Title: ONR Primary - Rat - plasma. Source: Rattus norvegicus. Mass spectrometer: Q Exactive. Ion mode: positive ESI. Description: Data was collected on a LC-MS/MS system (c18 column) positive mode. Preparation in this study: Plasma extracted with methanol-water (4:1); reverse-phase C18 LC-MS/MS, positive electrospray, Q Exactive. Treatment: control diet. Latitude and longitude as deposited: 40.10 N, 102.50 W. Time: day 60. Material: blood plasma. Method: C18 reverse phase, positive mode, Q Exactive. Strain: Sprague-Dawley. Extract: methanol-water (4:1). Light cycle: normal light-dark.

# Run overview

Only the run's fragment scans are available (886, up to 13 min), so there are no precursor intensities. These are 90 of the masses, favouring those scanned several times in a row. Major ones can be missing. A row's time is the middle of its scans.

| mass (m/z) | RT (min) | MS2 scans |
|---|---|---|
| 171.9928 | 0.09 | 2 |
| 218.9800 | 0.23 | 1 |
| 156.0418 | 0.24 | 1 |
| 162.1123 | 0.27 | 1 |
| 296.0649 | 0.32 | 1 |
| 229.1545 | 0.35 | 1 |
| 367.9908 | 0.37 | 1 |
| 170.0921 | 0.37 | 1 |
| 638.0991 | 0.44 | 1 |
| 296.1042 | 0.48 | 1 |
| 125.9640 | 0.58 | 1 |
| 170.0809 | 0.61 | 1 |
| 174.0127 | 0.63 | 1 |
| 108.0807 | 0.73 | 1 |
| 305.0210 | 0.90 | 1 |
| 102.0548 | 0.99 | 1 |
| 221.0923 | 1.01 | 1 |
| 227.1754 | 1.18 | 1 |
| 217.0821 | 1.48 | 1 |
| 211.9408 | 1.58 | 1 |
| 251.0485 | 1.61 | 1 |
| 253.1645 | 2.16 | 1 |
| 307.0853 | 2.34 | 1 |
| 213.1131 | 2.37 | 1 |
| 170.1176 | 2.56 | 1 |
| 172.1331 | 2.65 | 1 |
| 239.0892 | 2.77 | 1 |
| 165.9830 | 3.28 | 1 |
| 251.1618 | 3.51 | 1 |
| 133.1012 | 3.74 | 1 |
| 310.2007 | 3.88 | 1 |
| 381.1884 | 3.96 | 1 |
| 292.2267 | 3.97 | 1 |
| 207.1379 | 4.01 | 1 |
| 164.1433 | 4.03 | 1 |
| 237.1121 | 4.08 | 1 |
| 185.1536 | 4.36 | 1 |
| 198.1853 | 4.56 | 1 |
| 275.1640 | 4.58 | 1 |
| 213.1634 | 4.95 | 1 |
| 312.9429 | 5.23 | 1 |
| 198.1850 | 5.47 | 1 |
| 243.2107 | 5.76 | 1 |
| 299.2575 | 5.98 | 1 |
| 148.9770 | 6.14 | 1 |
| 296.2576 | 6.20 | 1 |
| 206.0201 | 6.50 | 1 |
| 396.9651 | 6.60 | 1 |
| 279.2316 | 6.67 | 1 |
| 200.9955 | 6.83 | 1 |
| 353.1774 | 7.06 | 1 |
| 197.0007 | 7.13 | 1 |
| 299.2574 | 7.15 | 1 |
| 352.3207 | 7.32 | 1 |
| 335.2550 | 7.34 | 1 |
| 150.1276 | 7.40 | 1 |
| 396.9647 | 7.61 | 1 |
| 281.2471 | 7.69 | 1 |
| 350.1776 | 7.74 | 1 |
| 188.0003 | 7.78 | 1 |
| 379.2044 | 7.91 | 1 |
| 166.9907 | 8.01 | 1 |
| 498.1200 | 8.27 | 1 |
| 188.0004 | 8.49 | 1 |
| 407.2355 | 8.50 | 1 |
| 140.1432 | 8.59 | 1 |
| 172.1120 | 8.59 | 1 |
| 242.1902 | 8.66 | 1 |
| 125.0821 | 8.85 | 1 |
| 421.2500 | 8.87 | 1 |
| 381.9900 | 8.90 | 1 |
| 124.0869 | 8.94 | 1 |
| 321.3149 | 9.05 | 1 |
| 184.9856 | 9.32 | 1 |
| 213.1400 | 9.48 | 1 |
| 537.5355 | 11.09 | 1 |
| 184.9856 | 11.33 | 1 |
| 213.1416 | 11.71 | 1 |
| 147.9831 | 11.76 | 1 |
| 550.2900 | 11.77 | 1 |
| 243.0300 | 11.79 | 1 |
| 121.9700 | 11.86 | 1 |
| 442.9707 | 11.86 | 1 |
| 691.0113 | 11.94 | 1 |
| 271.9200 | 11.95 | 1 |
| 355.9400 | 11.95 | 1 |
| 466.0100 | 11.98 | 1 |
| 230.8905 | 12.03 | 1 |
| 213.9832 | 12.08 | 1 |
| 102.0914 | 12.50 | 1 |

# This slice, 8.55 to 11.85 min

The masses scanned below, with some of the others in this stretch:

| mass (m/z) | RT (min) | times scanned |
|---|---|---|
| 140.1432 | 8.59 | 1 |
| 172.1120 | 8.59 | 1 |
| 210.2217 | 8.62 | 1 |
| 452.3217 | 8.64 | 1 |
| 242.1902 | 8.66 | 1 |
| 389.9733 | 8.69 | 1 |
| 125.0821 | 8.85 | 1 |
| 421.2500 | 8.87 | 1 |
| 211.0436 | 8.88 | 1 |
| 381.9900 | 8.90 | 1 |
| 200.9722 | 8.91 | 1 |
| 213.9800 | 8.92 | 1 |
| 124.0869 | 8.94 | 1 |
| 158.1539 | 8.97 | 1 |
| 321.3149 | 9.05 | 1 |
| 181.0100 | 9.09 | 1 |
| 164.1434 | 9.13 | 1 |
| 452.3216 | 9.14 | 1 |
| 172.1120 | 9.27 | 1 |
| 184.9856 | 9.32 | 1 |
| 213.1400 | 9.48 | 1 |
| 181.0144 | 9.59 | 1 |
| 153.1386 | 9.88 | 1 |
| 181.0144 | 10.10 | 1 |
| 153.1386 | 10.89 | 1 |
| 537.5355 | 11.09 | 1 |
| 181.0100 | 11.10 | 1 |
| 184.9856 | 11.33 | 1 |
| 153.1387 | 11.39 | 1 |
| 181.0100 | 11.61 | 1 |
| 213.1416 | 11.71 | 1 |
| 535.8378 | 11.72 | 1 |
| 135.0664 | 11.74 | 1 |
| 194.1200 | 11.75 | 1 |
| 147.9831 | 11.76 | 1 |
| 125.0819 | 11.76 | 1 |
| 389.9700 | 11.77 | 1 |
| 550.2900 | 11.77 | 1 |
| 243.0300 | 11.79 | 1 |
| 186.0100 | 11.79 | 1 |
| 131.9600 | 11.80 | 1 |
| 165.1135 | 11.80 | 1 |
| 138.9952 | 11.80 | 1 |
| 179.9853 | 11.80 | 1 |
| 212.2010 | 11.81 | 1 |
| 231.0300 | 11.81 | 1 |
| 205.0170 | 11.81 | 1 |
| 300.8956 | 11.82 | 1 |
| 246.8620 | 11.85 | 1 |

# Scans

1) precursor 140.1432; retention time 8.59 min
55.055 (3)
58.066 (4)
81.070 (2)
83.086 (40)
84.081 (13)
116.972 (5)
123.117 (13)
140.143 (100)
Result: Ion formula C9H18N+; adduct and structure open. Confidence 1.00.
Peak formulas, by exact mass: 55.055 C4H7+ (loss of C5H11N); 58.066 C3H8N+ (loss of C6H10); 81.070 C6H9+ (loss of C3H9N); 83.086 C6H11+ (loss of C3H7N); 84.081 C5H10N+ (loss of C4H8); 123.117 C9H15+ (loss of NH3); 140.143 precursor

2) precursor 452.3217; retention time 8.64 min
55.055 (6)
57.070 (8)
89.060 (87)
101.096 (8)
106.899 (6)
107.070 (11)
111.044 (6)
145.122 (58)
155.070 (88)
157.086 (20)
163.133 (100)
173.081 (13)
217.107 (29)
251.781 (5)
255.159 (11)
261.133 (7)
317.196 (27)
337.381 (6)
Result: [M+NH4]+ of C22H42O8: Bis[2-(2-butoxyethoxy)ethyl] hexandioate, CCCCOCCOCCOC(=O)CCCCC(=O)OCCOCCOCCCC, or an isomer much like it. Confidence 0.94.
Chance of each structure for C22H42O8 [M+NH4]+: Bis[2-(2-butoxyethoxy)ethyl] hexandioate, CCCCOCCOCCOC(=O)CCCCC(=O)OCCOCCOCCCC, p=0.45; bis[2-(2-butoxyethoxy)ethyl] 2-propylpropanedioate, CCCCOCCOCCOC(=O)C(CCC)C(=O)OCCOCCOCCCC, p=0.03; none of these, p=0.52
Peak formulas, by exact mass: 55.055 C4H7+; 57.070 C4H9+; 89.060 C4H9O2+; 101.096 C6H13O+; 107.070 C4H11O3+; 111.044 C6H7O2+; 145.122 C8H17O2+; 155.070 C8H11O3+; 157.086 C8H13O3+; 163.133 C8H19O3+; 173.081 C8H13O4+; 217.107 C10H17O5+

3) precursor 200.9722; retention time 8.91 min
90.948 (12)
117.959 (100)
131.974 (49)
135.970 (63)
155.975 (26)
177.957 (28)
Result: Likely inorganic or metal-containing ion. Confidence 0.80.

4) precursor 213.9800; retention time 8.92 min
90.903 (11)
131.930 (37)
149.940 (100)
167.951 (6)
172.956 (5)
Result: Likely inorganic or metal-containing ion. Confidence 0.80.

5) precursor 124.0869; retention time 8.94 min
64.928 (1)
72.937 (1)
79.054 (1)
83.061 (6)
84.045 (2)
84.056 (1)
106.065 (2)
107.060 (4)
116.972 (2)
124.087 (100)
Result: Ion formula C6H10N3+; adduct and structure open. Confidence 1.00.
Peak formulas, by exact mass: 83.061 C4H7N2+ (loss of C2H3N); 84.056 C3H6N3+ (loss of C3H4); 107.060 C6H7N2+ (loss of NH3); 124.087 precursor

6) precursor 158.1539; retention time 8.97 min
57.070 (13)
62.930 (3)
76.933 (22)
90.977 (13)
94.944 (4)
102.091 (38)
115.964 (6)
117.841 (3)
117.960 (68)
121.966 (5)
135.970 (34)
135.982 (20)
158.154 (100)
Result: C9H20NO+; most likely C9H19NO as [M+H]+. No structure assigned.

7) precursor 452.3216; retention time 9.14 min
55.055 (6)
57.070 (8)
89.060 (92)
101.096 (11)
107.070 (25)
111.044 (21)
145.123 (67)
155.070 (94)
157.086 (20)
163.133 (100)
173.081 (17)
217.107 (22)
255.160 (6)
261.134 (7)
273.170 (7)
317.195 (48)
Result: [M+NH4]+ of C22H42O8: Bis[2-(2-butoxyethoxy)ethyl] hexandioate, CCCCOCCOCCOC(=O)CCCCC(=O)OCCOCCOCCCC, or an isomer much like it. Confidence 0.95.
Chance of each structure for C22H42O8 [M+NH4]+: Bis[2-(2-butoxyethoxy)ethyl] hexandioate, CCCCOCCOCCOC(=O)CCCCC(=O)OCCOCCOCCCC, p=0.45; bis[2-(2-butoxyethoxy)ethyl] 2-propylpropanedioate, CCCCOCCOCCOC(=O)C(CCC)C(=O)OCCOCCOCCCC, p=0.03; none of these, p=0.52
Peak formulas, by exact mass: 55.055 C4H7+; 57.070 C4H9+; 89.060 C4H9O2+; 101.096 C6H13O+; 107.070 C4H11O3+; 111.044 C6H7O2+; 145.123 C8H17O2+; 155.070 C8H11O3+; 157.086 C8H13O3+; 163.133 C8H19O3+; 173.081 C8H13O4+; 217.107 C10H17O5+

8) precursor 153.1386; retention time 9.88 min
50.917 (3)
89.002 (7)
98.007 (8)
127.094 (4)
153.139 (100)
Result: Ion formula C9H17N2+; adduct and structure open. This ion alone may not settle the call.

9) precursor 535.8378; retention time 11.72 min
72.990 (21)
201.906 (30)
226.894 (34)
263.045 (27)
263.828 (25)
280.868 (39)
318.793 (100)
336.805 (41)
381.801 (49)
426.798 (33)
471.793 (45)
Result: Likely inorganic or metal-containing ion. Confidence 0.65.

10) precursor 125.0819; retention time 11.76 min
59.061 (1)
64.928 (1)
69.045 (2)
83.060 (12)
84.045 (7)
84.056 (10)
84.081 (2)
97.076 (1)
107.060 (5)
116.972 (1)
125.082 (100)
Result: Best ion formula, uncertain: C5H9N4+. Confidence 0.88.
Peak formulas, by exact mass: 59.061 C2H7N2+ (loss of C3H2N2); 69.045 C3H5N2+ (loss of C2H4N2); 83.060 C4H7N2+ (loss of CH2N2); 84.056 C3H6N3+ (loss of C2H3N); 125.082 precursor

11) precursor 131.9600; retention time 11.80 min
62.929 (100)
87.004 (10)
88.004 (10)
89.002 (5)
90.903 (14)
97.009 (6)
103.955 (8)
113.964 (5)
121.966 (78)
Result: Likely inorganic or metal-containing ion. Confidence 0.80.

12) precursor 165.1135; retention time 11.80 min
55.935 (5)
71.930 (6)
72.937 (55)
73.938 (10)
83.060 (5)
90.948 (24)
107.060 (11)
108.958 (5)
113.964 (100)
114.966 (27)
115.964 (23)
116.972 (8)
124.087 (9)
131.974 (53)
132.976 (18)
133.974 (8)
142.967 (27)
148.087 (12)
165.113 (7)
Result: Best ion formula, uncertain: C8H13N4+. A better scan would help confirm this. Much of the strong signal is not assigned to this ion.

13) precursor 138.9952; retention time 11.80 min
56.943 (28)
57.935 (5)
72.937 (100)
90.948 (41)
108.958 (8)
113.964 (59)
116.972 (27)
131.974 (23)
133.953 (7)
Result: Likely inorganic or metal-containing ion. Confidence 0.80.

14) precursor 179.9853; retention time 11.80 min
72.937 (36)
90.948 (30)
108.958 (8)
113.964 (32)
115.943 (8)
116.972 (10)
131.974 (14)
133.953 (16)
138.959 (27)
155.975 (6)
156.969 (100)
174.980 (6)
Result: Reads as iron adduct ion (FeC5H6N3O+). Confidence 0.94.

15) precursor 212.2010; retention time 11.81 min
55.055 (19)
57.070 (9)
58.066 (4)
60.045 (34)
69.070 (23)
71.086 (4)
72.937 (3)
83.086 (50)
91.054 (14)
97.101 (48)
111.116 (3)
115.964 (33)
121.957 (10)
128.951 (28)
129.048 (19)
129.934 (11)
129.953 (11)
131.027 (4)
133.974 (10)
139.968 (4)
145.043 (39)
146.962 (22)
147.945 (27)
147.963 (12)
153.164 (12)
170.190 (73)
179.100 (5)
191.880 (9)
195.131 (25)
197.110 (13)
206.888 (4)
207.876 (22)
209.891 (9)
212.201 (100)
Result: C13H26NO+; most likely C13H25NO as [M+H]+. No structure assigned.

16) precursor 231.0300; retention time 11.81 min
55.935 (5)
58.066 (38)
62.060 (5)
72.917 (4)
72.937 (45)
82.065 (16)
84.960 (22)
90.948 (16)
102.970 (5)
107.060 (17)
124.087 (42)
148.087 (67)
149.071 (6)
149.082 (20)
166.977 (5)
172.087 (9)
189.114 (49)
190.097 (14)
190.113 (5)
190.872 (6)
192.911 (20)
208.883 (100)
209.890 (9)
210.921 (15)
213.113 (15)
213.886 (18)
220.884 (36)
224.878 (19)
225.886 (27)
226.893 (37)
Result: Reads as iron adduct ion (FeC6H13N3O3+). A better scan would help confirm this. Confidence 0.70.

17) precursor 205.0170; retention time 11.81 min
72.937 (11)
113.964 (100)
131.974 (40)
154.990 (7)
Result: Likely inorganic or metal-containing ion. Confidence 0.80.

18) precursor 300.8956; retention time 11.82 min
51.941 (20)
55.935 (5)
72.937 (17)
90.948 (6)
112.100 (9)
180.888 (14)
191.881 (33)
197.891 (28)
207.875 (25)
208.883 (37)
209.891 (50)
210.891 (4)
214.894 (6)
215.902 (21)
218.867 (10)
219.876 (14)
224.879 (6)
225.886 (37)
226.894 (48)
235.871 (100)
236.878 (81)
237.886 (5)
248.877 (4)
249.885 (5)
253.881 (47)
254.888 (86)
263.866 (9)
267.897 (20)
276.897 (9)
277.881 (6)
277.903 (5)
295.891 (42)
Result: Likely inorganic or metal-containing ion. Confidence 0.80.

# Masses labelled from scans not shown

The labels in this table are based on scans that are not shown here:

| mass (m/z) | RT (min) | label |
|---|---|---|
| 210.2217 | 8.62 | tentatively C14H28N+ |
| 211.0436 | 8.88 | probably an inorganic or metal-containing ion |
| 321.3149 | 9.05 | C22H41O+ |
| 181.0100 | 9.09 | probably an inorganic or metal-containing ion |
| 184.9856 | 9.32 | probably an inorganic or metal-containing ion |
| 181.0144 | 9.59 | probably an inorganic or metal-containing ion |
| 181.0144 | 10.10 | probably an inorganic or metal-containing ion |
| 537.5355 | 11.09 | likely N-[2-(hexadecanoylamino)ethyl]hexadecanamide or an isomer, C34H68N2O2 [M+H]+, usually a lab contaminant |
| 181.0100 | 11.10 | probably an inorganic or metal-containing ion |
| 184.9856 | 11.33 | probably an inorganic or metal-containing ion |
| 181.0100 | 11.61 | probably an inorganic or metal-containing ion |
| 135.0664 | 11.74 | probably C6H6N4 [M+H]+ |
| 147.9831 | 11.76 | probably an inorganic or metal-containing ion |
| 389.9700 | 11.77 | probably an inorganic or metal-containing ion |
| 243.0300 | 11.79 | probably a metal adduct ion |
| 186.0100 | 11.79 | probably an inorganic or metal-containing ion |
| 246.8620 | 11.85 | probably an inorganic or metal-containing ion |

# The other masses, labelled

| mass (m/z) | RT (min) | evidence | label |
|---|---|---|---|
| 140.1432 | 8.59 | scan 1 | C9H18N+ |
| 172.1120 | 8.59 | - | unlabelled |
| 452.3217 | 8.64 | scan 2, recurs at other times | Bis[2-(2-butoxyethoxy)ethyl] hexandioate or an isomer, C22H42O8 [M+NH4]+, usually a lab contaminant (perhaps background, or a peak's tail) |
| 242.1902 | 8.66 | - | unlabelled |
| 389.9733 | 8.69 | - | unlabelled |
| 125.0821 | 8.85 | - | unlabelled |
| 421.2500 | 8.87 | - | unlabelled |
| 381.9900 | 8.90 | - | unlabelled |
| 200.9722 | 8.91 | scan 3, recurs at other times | probably an inorganic or metal-containing ion (perhaps background, or a peak's tail) |
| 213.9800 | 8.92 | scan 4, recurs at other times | probably an inorganic or metal-containing ion (perhaps background, or a peak's tail) |
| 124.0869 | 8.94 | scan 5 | C6H10N3+ |
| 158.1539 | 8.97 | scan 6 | probably C9H19NO [M+H]+ |
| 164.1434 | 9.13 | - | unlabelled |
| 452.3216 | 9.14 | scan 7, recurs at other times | Bis[2-(2-butoxyethoxy)ethyl] hexandioate or an isomer, C22H42O8 [M+NH4]+, usually a lab contaminant (perhaps background, or a peak's tail) |
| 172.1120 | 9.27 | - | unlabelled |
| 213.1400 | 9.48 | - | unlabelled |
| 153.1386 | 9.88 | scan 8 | probably C9H17N2+ |
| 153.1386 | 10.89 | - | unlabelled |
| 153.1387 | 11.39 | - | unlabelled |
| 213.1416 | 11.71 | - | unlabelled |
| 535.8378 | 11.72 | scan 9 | probably an inorganic or metal-containing ion |
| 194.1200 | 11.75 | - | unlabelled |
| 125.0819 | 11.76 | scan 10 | tentatively C5H9N4+ |
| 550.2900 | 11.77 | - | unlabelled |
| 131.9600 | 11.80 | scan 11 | probably an inorganic or metal-containing ion |
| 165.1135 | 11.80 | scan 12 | tentatively C8H13N4+ (the spectrum may be mixed) |
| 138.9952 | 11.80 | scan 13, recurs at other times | probably an inorganic or metal-containing ion (perhaps background, or a peak's tail) |
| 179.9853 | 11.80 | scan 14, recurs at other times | probably an iron adduct ion (perhaps background, or a peak's tail) |
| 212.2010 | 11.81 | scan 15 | probably C13H25NO [M+H]+ |
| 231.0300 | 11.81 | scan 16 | probably an iron adduct ion |
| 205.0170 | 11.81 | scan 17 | probably an inorganic or metal-containing ion |
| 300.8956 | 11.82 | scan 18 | probably an inorganic or metal-containing ion |